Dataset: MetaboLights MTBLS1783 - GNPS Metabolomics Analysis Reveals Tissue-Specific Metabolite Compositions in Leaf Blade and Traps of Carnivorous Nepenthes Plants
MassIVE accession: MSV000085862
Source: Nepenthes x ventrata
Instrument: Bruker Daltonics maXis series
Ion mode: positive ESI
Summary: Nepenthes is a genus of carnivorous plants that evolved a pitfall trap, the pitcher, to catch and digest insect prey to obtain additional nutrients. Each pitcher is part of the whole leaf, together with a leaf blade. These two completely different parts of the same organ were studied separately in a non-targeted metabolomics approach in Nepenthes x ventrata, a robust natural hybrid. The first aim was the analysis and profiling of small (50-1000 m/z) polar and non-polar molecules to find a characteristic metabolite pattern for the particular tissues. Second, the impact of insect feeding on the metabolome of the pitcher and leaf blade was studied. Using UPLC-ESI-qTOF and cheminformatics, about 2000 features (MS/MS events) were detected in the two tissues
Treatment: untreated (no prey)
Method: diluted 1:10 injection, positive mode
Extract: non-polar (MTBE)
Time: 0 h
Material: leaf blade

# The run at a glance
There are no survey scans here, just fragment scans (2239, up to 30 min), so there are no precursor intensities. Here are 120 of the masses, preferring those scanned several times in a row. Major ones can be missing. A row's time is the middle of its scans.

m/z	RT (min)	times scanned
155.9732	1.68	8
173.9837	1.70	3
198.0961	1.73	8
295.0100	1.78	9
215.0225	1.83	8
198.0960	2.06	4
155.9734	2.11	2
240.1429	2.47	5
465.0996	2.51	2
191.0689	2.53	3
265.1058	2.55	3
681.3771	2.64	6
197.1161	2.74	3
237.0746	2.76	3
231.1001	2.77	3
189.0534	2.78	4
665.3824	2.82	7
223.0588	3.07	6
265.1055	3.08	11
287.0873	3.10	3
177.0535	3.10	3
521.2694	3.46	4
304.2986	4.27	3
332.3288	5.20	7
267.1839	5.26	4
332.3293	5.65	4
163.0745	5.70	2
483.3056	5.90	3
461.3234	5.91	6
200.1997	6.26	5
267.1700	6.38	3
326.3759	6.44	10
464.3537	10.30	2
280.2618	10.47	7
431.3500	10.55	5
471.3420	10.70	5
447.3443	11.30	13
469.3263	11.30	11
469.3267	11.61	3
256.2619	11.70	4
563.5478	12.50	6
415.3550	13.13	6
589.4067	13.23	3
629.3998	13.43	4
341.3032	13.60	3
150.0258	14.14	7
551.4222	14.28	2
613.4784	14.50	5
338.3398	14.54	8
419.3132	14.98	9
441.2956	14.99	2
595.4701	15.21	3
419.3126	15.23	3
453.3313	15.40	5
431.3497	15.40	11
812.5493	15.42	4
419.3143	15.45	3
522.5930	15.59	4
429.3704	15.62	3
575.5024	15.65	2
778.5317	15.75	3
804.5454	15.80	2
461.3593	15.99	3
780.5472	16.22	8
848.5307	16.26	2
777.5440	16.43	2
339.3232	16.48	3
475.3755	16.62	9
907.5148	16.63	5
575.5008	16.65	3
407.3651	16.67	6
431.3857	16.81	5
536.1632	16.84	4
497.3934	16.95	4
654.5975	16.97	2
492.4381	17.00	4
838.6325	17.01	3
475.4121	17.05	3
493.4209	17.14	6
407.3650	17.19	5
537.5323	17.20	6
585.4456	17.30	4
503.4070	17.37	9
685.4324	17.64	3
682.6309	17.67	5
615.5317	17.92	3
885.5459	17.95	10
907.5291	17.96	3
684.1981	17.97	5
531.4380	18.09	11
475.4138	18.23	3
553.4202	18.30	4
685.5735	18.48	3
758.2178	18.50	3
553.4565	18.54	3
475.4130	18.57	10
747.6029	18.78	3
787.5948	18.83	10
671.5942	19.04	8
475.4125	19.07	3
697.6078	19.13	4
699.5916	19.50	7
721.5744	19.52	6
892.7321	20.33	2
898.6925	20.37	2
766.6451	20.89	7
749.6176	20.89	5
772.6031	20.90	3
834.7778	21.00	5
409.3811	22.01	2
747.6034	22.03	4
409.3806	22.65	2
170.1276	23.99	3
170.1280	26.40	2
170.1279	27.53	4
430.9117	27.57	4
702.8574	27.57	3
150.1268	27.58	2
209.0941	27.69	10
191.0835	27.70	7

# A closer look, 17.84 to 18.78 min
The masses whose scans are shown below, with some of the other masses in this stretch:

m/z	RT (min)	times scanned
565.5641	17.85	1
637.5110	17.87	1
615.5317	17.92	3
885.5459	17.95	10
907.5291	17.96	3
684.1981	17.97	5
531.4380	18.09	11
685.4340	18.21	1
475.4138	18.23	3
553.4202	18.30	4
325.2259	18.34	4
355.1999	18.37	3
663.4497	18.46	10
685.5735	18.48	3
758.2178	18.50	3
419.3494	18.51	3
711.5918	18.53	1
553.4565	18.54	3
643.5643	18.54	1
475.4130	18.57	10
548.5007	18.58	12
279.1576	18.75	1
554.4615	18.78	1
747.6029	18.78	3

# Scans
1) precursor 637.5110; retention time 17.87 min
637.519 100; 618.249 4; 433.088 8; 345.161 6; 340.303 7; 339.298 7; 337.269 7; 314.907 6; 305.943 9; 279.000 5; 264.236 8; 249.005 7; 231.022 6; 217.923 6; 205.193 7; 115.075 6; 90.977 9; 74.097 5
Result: Ion formula probably C40H70NaO4+. This ion alone may not settle the call.

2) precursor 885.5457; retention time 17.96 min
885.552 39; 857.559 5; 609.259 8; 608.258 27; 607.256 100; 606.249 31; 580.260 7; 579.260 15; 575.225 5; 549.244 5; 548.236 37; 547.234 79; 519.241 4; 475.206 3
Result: Likely formula C55H72N4O6 ([M+H]+, ion C55H73N4O6+). Estimated probability 0.89. Likely class: Tetrapyrroles and derivatives.
Peak formulas, by exact mass: m/z 547.234 C33H31N4O4+ | m/z 575.225 C34H31N4O5+ | m/z 579.260 C34H35N4O5+ | m/z 606.249 C35H34N4O6+• | m/z 607.256 C35H35N4O6+ | m/z 857.559 C54H73N4O5+ | m/z 885.552 C55H73N4O6+ precursor

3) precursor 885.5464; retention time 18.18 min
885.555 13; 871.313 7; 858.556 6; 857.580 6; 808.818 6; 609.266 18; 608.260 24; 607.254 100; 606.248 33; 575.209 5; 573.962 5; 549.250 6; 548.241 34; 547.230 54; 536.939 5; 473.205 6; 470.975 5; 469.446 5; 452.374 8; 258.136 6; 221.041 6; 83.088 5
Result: Likely formula C55H72N4O6 ([M+H]+, ion C55H73N4O6+). Estimated probability 0.86.
Peak formulas, by exact mass: m/z 452.374 C27H50NO4+ | m/z 469.446 C27H57N4O2+ | m/z 473.205 C28H29N2O5+ | m/z 548.241 C35H34NO5+ | m/z 549.250 C33H33N4O4+ | m/z 606.248 C35H34N4O6+• | m/z 607.254 C35H35N4O6+ | m/z 609.266 C35H37N4O6+ | m/z 885.555 C55H73N4O6+ precursor

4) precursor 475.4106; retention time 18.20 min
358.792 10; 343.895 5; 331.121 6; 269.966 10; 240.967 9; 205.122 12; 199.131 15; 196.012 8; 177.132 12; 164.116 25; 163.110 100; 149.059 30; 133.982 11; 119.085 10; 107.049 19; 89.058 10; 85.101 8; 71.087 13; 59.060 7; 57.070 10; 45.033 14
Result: Ion formula probably C31H55O3+. Estimated probability 0.51.
Peak formulas, by exact mass: m/z 45.033 C2H5O+ | m/z 57.070 C4H9+ | m/z 85.101 C6H13+ | m/z 107.049 C7H7O+ | m/z 119.085 C9H11+ | m/z 149.059 C9H9O2+ | m/z 163.110 C11H15O+ | m/z 205.122 C13H17O2+
Structure candidates for C31H54O3 [M+H]+, most likely first: octadecyl 3-(3-tert-butyl-4-hydroxyphenyl)propanoate, CCCCCCCCCCCCCCCCCCOC(=O)CCc1ccc(O)c(C(C)(C)C)c1: 0.13 | other: 0.87

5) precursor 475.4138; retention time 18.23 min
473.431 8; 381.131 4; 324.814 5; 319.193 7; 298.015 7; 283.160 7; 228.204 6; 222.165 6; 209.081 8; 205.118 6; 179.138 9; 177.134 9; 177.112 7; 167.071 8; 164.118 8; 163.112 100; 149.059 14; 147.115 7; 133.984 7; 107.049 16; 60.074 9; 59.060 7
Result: Ion formula C31H55O3+; adduct and structure open. This scan alone may not settle the call. Estimated probability 0.90.
Peak formulas, by exact mass: m/z 107.049 C7H7O+ | m/z 149.059 C9H9O2+ | m/z 163.112 C11H15O+
Structure candidates for C31H54O3 [M+H]+, most likely first: octadecyl 3-(3-tert-butyl-4-hydroxyphenyl)propanoate, CCCCCCCCCCCCCCCCCCOC(=O)CCc1ccc(O)c(C(C)(C)C)c1: 0.35 | octadecan-2-yl 3-(3-tert-butyl-4-hydroxyphenyl)propanoate, CCCCCCCCCCCCCCCCC(C)OC(=O)CCc1ccc(O)c(C(C)(C)C)c1: 0.06 | octadecyl 3-(4-tert-butyl-2-hydroxyphenyl)propanoate, CCCCCCCCCCCCCCCCCCOC(=O)CCc1ccc(C(C)(C)C)cc1O: 0.03 | other: 0.56

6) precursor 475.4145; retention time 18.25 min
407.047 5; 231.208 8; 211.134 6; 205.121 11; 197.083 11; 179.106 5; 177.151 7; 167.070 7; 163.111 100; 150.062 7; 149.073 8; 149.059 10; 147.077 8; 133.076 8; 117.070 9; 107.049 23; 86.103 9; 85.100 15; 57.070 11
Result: Ion formula C31H55O3+; adduct and structure open. This scan alone may not settle the call. Estimated probability 0.91.
Peak formulas, by exact mass: m/z 57.070 C4H9+ | m/z 107.049 C7H7O+ | m/z 117.070 C9H9+ | m/z 149.059 C9H9O2+ | m/z 163.111 C11H15O+ | m/z 167.070 C9H11O3+ | m/z 179.106 C11H15O2+
Structure candidates for C31H54O3 [M+H]+, most likely first: octadecyl 3-(3-tert-butyl-4-hydroxyphenyl)propanoate, CCCCCCCCCCCCCCCCCCOC(=O)CCc1ccc(O)c(C(C)(C)C)c1: 0.35 | octadecan-2-yl 3-(3-tert-butyl-4-hydroxyphenyl)propanoate, CCCCCCCCCCCCCCCCC(C)OC(=O)CCc1ccc(O)c(C(C)(C)C)c1: 0.06 | octadecyl 3-(4-tert-butyl-2-hydroxyphenyl)propanoate, CCCCCCCCCCCCCCCCCCOC(=O)CCc1ccc(C(C)(C)C)cc1O: 0.03 | other: 0.56

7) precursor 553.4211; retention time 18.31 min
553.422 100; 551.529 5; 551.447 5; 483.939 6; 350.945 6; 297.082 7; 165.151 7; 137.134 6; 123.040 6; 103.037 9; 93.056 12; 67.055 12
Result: Ion formula C34H58NaO4+; adduct and structure open. This ion alone may not settle the call.

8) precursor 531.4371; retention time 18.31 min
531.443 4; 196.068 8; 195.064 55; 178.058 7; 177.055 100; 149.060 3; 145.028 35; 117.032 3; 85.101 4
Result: Ion formula C34H59O4+; adduct and structure open. Estimated probability 0.99.
Peak formulas, by exact mass: m/z 85.101 C6H13+ | m/z 145.028 C9H5O2+ | m/z 177.055 C10H9O3+ | m/z 195.064 C10H11O4+ | m/z 531.443 C34H59O4+ precursor

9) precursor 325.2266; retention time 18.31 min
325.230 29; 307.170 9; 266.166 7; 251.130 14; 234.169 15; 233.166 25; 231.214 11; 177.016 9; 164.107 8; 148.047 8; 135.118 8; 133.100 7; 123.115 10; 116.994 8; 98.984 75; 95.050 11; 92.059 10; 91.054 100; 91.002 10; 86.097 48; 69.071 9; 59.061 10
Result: [M]+ of C21H29N2O, probably Denatonium, CC[N+](CC)(CC(=O)Nc1c(C)cccc1C)Cc1ccccc1. Estimated probability 0.85.
Peak formulas, by exact mass: m/z 59.061 C2H7N2+ | m/z 69.071 C5H9+ | m/z 86.097 C5H12N+ | m/z 91.054 C7H7+ benzyl/tropylium | m/z 95.050 C6H7O+ | m/z 133.100 C10H13+ | m/z 164.107 C10H14NO+ (piece *CC(=O)Nc1c(C)cccc1C) | m/z 251.130 C17H17NO+• | m/z 325.230 C21H29N2O+ precursor
Structure candidates for C21H29N2O [M]+, most likely first: Denatonium, CC[N+](CC)(CC(=O)Nc1c(C)cccc1C)Cc1ccccc1: 0.85 | other: 0.15

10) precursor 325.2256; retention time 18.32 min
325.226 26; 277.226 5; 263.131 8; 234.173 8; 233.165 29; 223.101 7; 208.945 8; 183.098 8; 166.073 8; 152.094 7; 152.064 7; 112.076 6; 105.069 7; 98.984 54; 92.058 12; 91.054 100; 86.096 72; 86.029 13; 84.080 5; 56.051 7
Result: [M]+ of C21H29N2O, probably Denatonium, CC[N+](CC)(CC(=O)Nc1c(C)cccc1C)Cc1ccccc1. Estimated probability 0.87.
Peak formulas, by exact mass: m/z 84.080 C5H10N+ | m/z 86.096 C5H12N+ | m/z 91.054 C7H7+ benzyl/tropylium | m/z 105.069 C8H9+ (piece *c1c(C)cccc1C) | m/z 112.076 C6H10NO+ | m/z 233.165 C14H21N2O+ | m/z 325.226 C21H29N2O+ precursor
Structure candidates for C21H29N2O [M]+, most likely first: Denatonium, CC[N+](CC)(CC(=O)Nc1c(C)cccc1C)Cc1ccccc1: 0.87 | other: 0.13

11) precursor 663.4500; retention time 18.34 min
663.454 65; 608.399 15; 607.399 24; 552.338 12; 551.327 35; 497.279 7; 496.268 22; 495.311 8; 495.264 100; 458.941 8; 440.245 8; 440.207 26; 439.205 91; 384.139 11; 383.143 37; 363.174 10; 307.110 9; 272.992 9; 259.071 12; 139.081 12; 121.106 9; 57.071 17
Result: [M+H]+ of C42H63O4P, probably Tris(2,4-di-tert-butylphenyl)phosphate, CC(C)(C)c1ccc(OP(=O)(Oc2ccc(C(C)(C)C)cc2C(C)(C)C)Oc2ccc(C(C)(C)C)cc2C(C)(C)C)c(C(C)(C)C)c1.

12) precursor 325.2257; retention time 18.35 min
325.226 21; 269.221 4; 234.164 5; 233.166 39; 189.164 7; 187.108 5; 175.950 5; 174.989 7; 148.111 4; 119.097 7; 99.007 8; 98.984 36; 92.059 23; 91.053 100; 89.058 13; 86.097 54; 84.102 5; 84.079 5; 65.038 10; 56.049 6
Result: [M]+ of C21H29N2O, probably Denatonium, CC[N+](CC)(CC(=O)Nc1c(C)cccc1C)Cc1ccccc1. This scan alone may not settle the call. Estimated probability 0.84.
Peak formulas, by exact mass: m/z 56.049 C3H6N+ | m/z 65.038 C5H5+ | m/z 86.097 C5H12N+ | m/z 91.053 C7H7+ benzyl/tropylium | m/z 189.164 C14H21+ | m/z 325.226 C21H29N2O+ precursor
Structure candidates for C21H29N2O [M]+, most likely first: Denatonium, CC[N+](CC)(CC(=O)Nc1c(C)cccc1C)Cc1ccccc1: 0.84 | other: 0.16

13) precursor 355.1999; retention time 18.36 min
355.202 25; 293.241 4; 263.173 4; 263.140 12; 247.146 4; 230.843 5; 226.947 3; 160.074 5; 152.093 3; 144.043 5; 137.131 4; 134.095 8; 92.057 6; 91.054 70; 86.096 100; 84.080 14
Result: Ion formula probably C21H27N2O3+. This scan alone may not settle the call. Estimated probability 0.85.
Peak formulas, by exact mass: m/z 84.080 C5H10N+ | m/z 86.096 C5H12N+ | m/z 91.054 C7H7+ | m/z 355.202 C21H27N2O3+ precursor

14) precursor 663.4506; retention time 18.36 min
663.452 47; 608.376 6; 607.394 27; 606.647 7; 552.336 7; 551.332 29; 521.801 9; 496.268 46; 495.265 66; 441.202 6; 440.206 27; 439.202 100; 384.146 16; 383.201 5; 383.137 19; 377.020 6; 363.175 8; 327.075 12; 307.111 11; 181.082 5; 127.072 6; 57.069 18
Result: [M+H]+ of C42H63O4P, probably Tris(2,4-di-tert-butylphenyl)phosphate, CC(C)(C)c1ccc(OP(=O)(Oc2ccc(C(C)(C)C)cc2C(C)(C)C)Oc2ccc(C(C)(C)C)cc2C(C)(C)C)c(C(C)(C)C)c1. Estimated probability 0.80. Likely class: Organic phosphoric acids and derivatives.
Peak formulas, by exact mass: m/z 57.069 C4H9+ (piece *C(C)(C)C) | m/z 307.111 C23H15O+ | m/z 439.202 C26H32O4P+ | m/z 495.265 C30H40O4P+ | m/z 663.452 C42H64O4P+ precursor
Structure candidates for C42H63O4P [M+H]+, most likely first: Tris(2,4-di-tert-butylphenyl)phosphate, CC(C)(C)c1ccc(OP(=O)(Oc2ccc(C(C)(C)C)cc2C(C)(C)C)Oc2ccc(C(C)(C)C)cc2C(C)(C)C)c(C(C)(C)C)c1: 0.80 | other: 0.20

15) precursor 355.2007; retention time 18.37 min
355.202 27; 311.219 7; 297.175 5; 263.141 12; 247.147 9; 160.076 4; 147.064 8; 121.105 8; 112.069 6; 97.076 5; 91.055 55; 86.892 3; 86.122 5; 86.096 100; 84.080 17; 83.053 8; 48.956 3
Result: Ion formula probably C21H27N2O3+. This scan alone may not settle the call. Estimated probability 0.85.
Peak formulas, by exact mass: m/z 84.080 C5H10N+ | m/z 86.096 C5H12N+ | m/z 91.055 C7H7+ | m/z 97.076 C5H9N2+ | m/z 247.147 C19H19+ | m/z 355.202 C21H27N2O3+ precursor

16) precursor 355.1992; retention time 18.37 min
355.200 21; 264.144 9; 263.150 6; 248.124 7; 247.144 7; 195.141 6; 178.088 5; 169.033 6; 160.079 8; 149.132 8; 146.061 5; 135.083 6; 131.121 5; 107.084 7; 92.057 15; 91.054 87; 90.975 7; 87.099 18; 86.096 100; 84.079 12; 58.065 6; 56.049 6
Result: Ion formula probably C21H27N2O3+. This scan alone may not settle the call. Estimated probability 0.85.
Peak formulas, by exact mass: m/z 56.049 C3H6N+ | m/z 58.065 C3H8N+ | m/z 86.096 C5H12N+ | m/z 91.054 C7H7+ | m/z 107.084 C8H11+ | m/z 149.132 C11H17+ | m/z 247.144 C14H19N2O2+ | m/z 355.200 C21H27N2O3+ precursor

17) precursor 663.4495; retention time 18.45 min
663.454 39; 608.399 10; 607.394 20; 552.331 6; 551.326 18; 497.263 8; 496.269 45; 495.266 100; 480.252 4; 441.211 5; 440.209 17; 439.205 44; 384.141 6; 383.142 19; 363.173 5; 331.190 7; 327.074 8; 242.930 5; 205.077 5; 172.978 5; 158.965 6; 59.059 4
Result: [M+H]+ of C42H63O4P, probably Tris(2,4-di-tert-butylphenyl)phosphate, CC(C)(C)c1ccc(OP(=O)(Oc2ccc(C(C)(C)C)cc2C(C)(C)C)Oc2ccc(C(C)(C)C)cc2C(C)(C)C)c(C(C)(C)C)c1. Estimated probability 0.81.
Peak formulas, by exact mass: m/z 363.173 C27H23O+ | m/z 495.266 C30H40O4P+ | m/z 551.326 C34H48O4P+ | m/z 663.454 C42H64O4P+ precursor
Structure candidates for C42H63O4P [M+H]+, most likely first: Tris(2,4-di-tert-butylphenyl)phosphate, CC(C)(C)c1ccc(OP(=O)(Oc2ccc(C(C)(C)C)cc2C(C)(C)C)Oc2ccc(C(C)(C)C)cc2C(C)(C)C)c(C(C)(C)C)c1: 0.81 | other: 0.19

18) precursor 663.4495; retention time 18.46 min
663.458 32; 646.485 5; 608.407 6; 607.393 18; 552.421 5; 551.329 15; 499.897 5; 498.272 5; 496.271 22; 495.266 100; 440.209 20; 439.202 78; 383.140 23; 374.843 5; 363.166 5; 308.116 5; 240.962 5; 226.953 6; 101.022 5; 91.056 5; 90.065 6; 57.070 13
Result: Tentatively Tris(2,4-di-tert-butylphenyl)phosphate, CC(C)(C)c1ccc(OP(=O)(Oc2ccc(C(C)(C)C)cc2C(C)(C)C)Oc2ccc(C(C)(C)C)cc2C(C)(C)C)c(C(C)(C)C)c1 or a related isomer (C42H63O4P, [M+H]+). Estimated probability 0.58.
Peak formulas, by exact mass: m/z 57.070 C4H9+ | m/z 383.140 C22H24O4P+ | m/z 439.202 C26H32O4P+ | m/z 495.266 C30H40O4P+ | m/z 551.329 C34H48O4P+ | m/z 663.458 C42H64O4P+ precursor
Structure candidates for C42H63O4P [M+H]+, most likely first: Tris(2,4-di-tert-butylphenyl)phosphate, CC(C)(C)c1ccc(OP(=O)(Oc2ccc(C(C)(C)C)cc2C(C)(C)C)Oc2ccc(C(C)(C)C)cc2C(C)(C)C)c(C(C)(C)C)c1: 0.42 | tris(2,5-ditert-butylphenyl) phosphate, CC(C)(C)c1ccc(C(C)(C)C)c(OP(=O)(Oc2cc(C(C)(C)C)ccc2C(C)(C)C)Oc2cc(C(C)(C)C)ccc2C(C)(C)C)c1: 0.07 | tris(2,6-ditert-butylphenyl) phosphate, CC(C)(C)c1cccc(C(C)(C)C)c1OP(=O)(Oc1c(C(C)(C)C)cccc1C(C)(C)C)Oc1c(C(C)(C)C)cccc1C(C)(C)C: 0.06 | tris(2,3-ditert-butylphenyl) phosphate, CC(C)(C)c1cccc(OP(=O)(Oc2cccc(C(C)(C)C)c2C(C)(C)C)Oc2cccc(C(C)(C)C)c2C(C)(C)C)c1C(C)(C)C: 0.06 | CC(C)(C)c1cc(OP(=O)(Oc2ccc(C(C)(C)C)cc2C(C)(C)C)Oc2ccc(C(C)(C)C)cc2C(C)(C)C)cc(C(C)(C)C)c1: 0.05 | other: 0.34

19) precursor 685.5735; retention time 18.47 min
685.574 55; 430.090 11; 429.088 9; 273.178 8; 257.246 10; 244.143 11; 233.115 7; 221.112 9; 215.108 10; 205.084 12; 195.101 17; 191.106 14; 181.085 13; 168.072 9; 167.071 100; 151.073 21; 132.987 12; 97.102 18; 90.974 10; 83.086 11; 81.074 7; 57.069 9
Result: Ion formula probably C44H77O5+. This scan alone may not settle the call. Estimated probability 0.81.
Peak formulas, by exact mass: m/z 57.069 C4H9+ | m/z 83.086 C6H11+ | m/z 97.102 C7H13+ | m/z 167.071 C9H11O3+ | m/z 181.085 C10H13O3+ | m/z 191.106 C12H15O2+ | m/z 195.101 C11H15O3+ | m/z 257.246 C16H33O2+ | m/z 685.574 C44H77O5+ precursor

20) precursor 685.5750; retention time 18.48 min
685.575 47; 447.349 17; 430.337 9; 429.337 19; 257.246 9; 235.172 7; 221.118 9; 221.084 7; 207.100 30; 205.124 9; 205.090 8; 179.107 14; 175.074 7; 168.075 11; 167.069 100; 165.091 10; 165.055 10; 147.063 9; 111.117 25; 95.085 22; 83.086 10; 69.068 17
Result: Ion formula probably C44H77O5+. This scan alone may not settle the call.

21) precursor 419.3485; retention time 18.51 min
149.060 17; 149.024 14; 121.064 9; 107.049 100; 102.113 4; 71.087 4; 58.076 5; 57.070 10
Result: Likely formula C27H46O3 ([M+H]+, ion C27H47O3+). Estimated probability 0.95.
Peak formulas, by exact mass: m/z 57.070 C4H9+ | m/z 107.049 C7H7O+ | m/z 121.064 C8H9O+ | m/z 149.060 C9H9O2+
Structure candidates for C27H46O3 [M+H]+, most likely first: octadecyl 3-(4-hydroxyphenyl)propanoate, CCCCCCCCCCCCCCCCCCOC(=O)CCc1ccc(O)cc1: 0.29 | other: 0.71

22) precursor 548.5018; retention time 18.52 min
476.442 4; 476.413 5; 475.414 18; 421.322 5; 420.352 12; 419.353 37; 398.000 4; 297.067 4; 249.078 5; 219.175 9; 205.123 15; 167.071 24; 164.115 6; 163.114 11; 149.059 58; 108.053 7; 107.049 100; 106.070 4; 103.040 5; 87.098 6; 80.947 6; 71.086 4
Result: [M+NH4]+ of C35H62O3; probably Irganox 1076, CCCCCCCCCCCCCCCCCCOC(=O)CCc1cc(C(C)(C)C)c(O)c(C(C)(C)C)c1 or a near isomer. This scan alone may not settle the call. Estimated probability 0.78.
Peak formulas, by exact mass: m/z 71.086 C5H11+ | m/z 103.040 C4H7O3+ | m/z 107.049 C7H7O+ | m/z 149.059 C9H9O2+ | m/z 475.414 C31H55O3+

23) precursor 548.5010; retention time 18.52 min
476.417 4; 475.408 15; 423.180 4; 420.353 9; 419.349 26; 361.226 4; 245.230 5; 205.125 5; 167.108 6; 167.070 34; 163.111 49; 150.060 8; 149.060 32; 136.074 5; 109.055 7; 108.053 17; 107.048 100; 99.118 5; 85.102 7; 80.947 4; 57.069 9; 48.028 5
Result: [M+NH4]+ of C35H62O3; probably Irganox 1076, CCCCCCCCCCCCCCCCCCOC(=O)CCc1cc(C(C)(C)C)c(O)c(C(C)(C)C)c1 or a near isomer. This scan alone may not settle the call. Estimated probability 0.78.
Peak formulas, by exact mass: m/z 57.069 C4H9+ | m/z 85.102 C6H13+ | m/z 107.048 C7H7O+ | m/z 149.060 C9H9O2+ | m/z 163.111 C11H15O+ | m/z 167.070 C9H11O3+ | m/z 419.349 C27H47O3+

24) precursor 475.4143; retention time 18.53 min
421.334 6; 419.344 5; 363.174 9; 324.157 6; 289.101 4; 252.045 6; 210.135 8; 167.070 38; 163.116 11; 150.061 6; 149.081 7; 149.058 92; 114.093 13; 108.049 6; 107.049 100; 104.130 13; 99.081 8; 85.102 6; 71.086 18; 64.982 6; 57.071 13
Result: Ion formula probably C31H55O3+. This scan alone may not settle the call. Estimated probability 0.72.
Peak formulas, by exact mass: m/z 57.071 C4H9+ | m/z 85.102 C6H13+ | m/z 99.081 C6H11O+ | m/z 107.049 C7H7O+ | m/z 167.070 C9H11O3+
Structure candidates for C31H54O3 [M+H]+, most likely first: octadecyl 3-(3-tert-butyl-4-hydroxyphenyl)propanoate, CCCCCCCCCCCCCCCCCCOC(=O)CCc1ccc(O)c(C(C)(C)C)c1: 0.30 | other: 0.70

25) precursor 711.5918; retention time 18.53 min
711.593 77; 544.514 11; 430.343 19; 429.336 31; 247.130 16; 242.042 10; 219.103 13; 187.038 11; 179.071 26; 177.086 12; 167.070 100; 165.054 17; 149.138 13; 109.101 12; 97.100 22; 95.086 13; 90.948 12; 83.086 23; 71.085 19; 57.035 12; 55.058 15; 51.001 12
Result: Ion formula probably C46H79O5+. This scan alone may not settle the call. Estimated probability 0.77.
Peak formulas, by exact mass: m/z 71.085 C5H11+ | m/z 83.086 C6H11+ | m/z 95.086 C7H11+ | m/z 109.101 C8H13+ | m/z 165.054 C9H9O3+ | m/z 167.070 C9H11O3+ | m/z 179.071 C10H11O3+ | m/z 187.038 C11H7O3+ | m/z 429.336 C28H45O3+ | m/z 430.343 C28H46O3+• | m/z 711.593 C46H79O5+ precursor

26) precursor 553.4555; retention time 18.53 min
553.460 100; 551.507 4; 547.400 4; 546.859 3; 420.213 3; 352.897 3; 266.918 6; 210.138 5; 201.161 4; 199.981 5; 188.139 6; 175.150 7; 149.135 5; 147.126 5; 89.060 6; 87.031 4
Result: Ion formula C35H62NaO3+; adduct and structure open. This ion alone may not settle the call.

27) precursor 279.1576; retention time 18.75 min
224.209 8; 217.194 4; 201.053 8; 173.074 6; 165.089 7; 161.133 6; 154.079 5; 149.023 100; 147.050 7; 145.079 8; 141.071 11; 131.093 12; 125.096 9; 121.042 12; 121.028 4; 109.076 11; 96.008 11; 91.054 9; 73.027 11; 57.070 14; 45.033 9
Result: Likely formula C16H22O4 ([M+H]+, ion C16H23O4+). Estimated probability 0.90.
Peak formulas, by exact mass: m/z 45.033 C2H5O+ | m/z 57.070 C4H9+ | m/z 91.054 C7H7+ | m/z 121.028 C7H5O2+ | m/z 125.096 C8H13O+ | m/z 149.023 C8H5O3+ | m/z 161.133 C12H17+

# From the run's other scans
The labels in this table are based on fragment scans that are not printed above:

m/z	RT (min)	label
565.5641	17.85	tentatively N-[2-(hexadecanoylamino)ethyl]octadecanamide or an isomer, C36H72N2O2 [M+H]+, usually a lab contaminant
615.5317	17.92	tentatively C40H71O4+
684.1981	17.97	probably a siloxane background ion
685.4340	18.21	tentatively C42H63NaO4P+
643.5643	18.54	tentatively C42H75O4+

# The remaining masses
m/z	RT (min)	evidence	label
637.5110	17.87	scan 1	tentatively C40H70NaO4+
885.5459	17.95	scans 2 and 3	probably C55H72N4O6 [M+H]+
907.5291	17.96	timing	probably [M+Na]+ of the molecule that gives 885.5459 (C55H72N4O6)
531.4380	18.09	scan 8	C34H59O4+
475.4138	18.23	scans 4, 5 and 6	tentatively C31H55O3+
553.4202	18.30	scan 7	probably C34H58NaO4+
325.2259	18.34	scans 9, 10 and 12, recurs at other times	likely Denatonium, C21H29N2O [M]+, usually a lab contaminant (perhaps background, or a peak's tail)
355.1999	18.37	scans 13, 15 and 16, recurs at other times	tentatively C21H27N2O3+ (perhaps background, or a peak's tail)
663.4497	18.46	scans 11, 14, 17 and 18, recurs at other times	likely Tris(2,4-di-tert-butylphenyl)phosphate, C42H63O4P [M+H]+, usually a lab contaminant (perhaps background, or a peak's tail)
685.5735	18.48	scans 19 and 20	tentatively C44H77O5+
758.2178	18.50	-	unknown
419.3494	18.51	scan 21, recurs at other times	probably C27H46O3 [M+H]+ (perhaps background, or a peak's tail)
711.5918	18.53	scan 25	tentatively C46H79O5+
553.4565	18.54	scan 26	probably C35H62NaO3+
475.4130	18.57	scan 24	tentatively C31H55O3+
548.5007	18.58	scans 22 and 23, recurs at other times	likely Irganox 1076 or an isomer, C35H62O3 [M+NH4]+, usually a lab contaminant (perhaps background, or a peak's tail)
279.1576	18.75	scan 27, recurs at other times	probably C16H22O4 [M+H]+ (perhaps background, or a peak's tail)
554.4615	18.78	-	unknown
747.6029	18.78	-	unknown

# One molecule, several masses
- At 17.95 min, 2 masses probably come from one molecule, C55H72N4O6: 885.5459 [M+H]+ and 907.5291 [M+Na]+.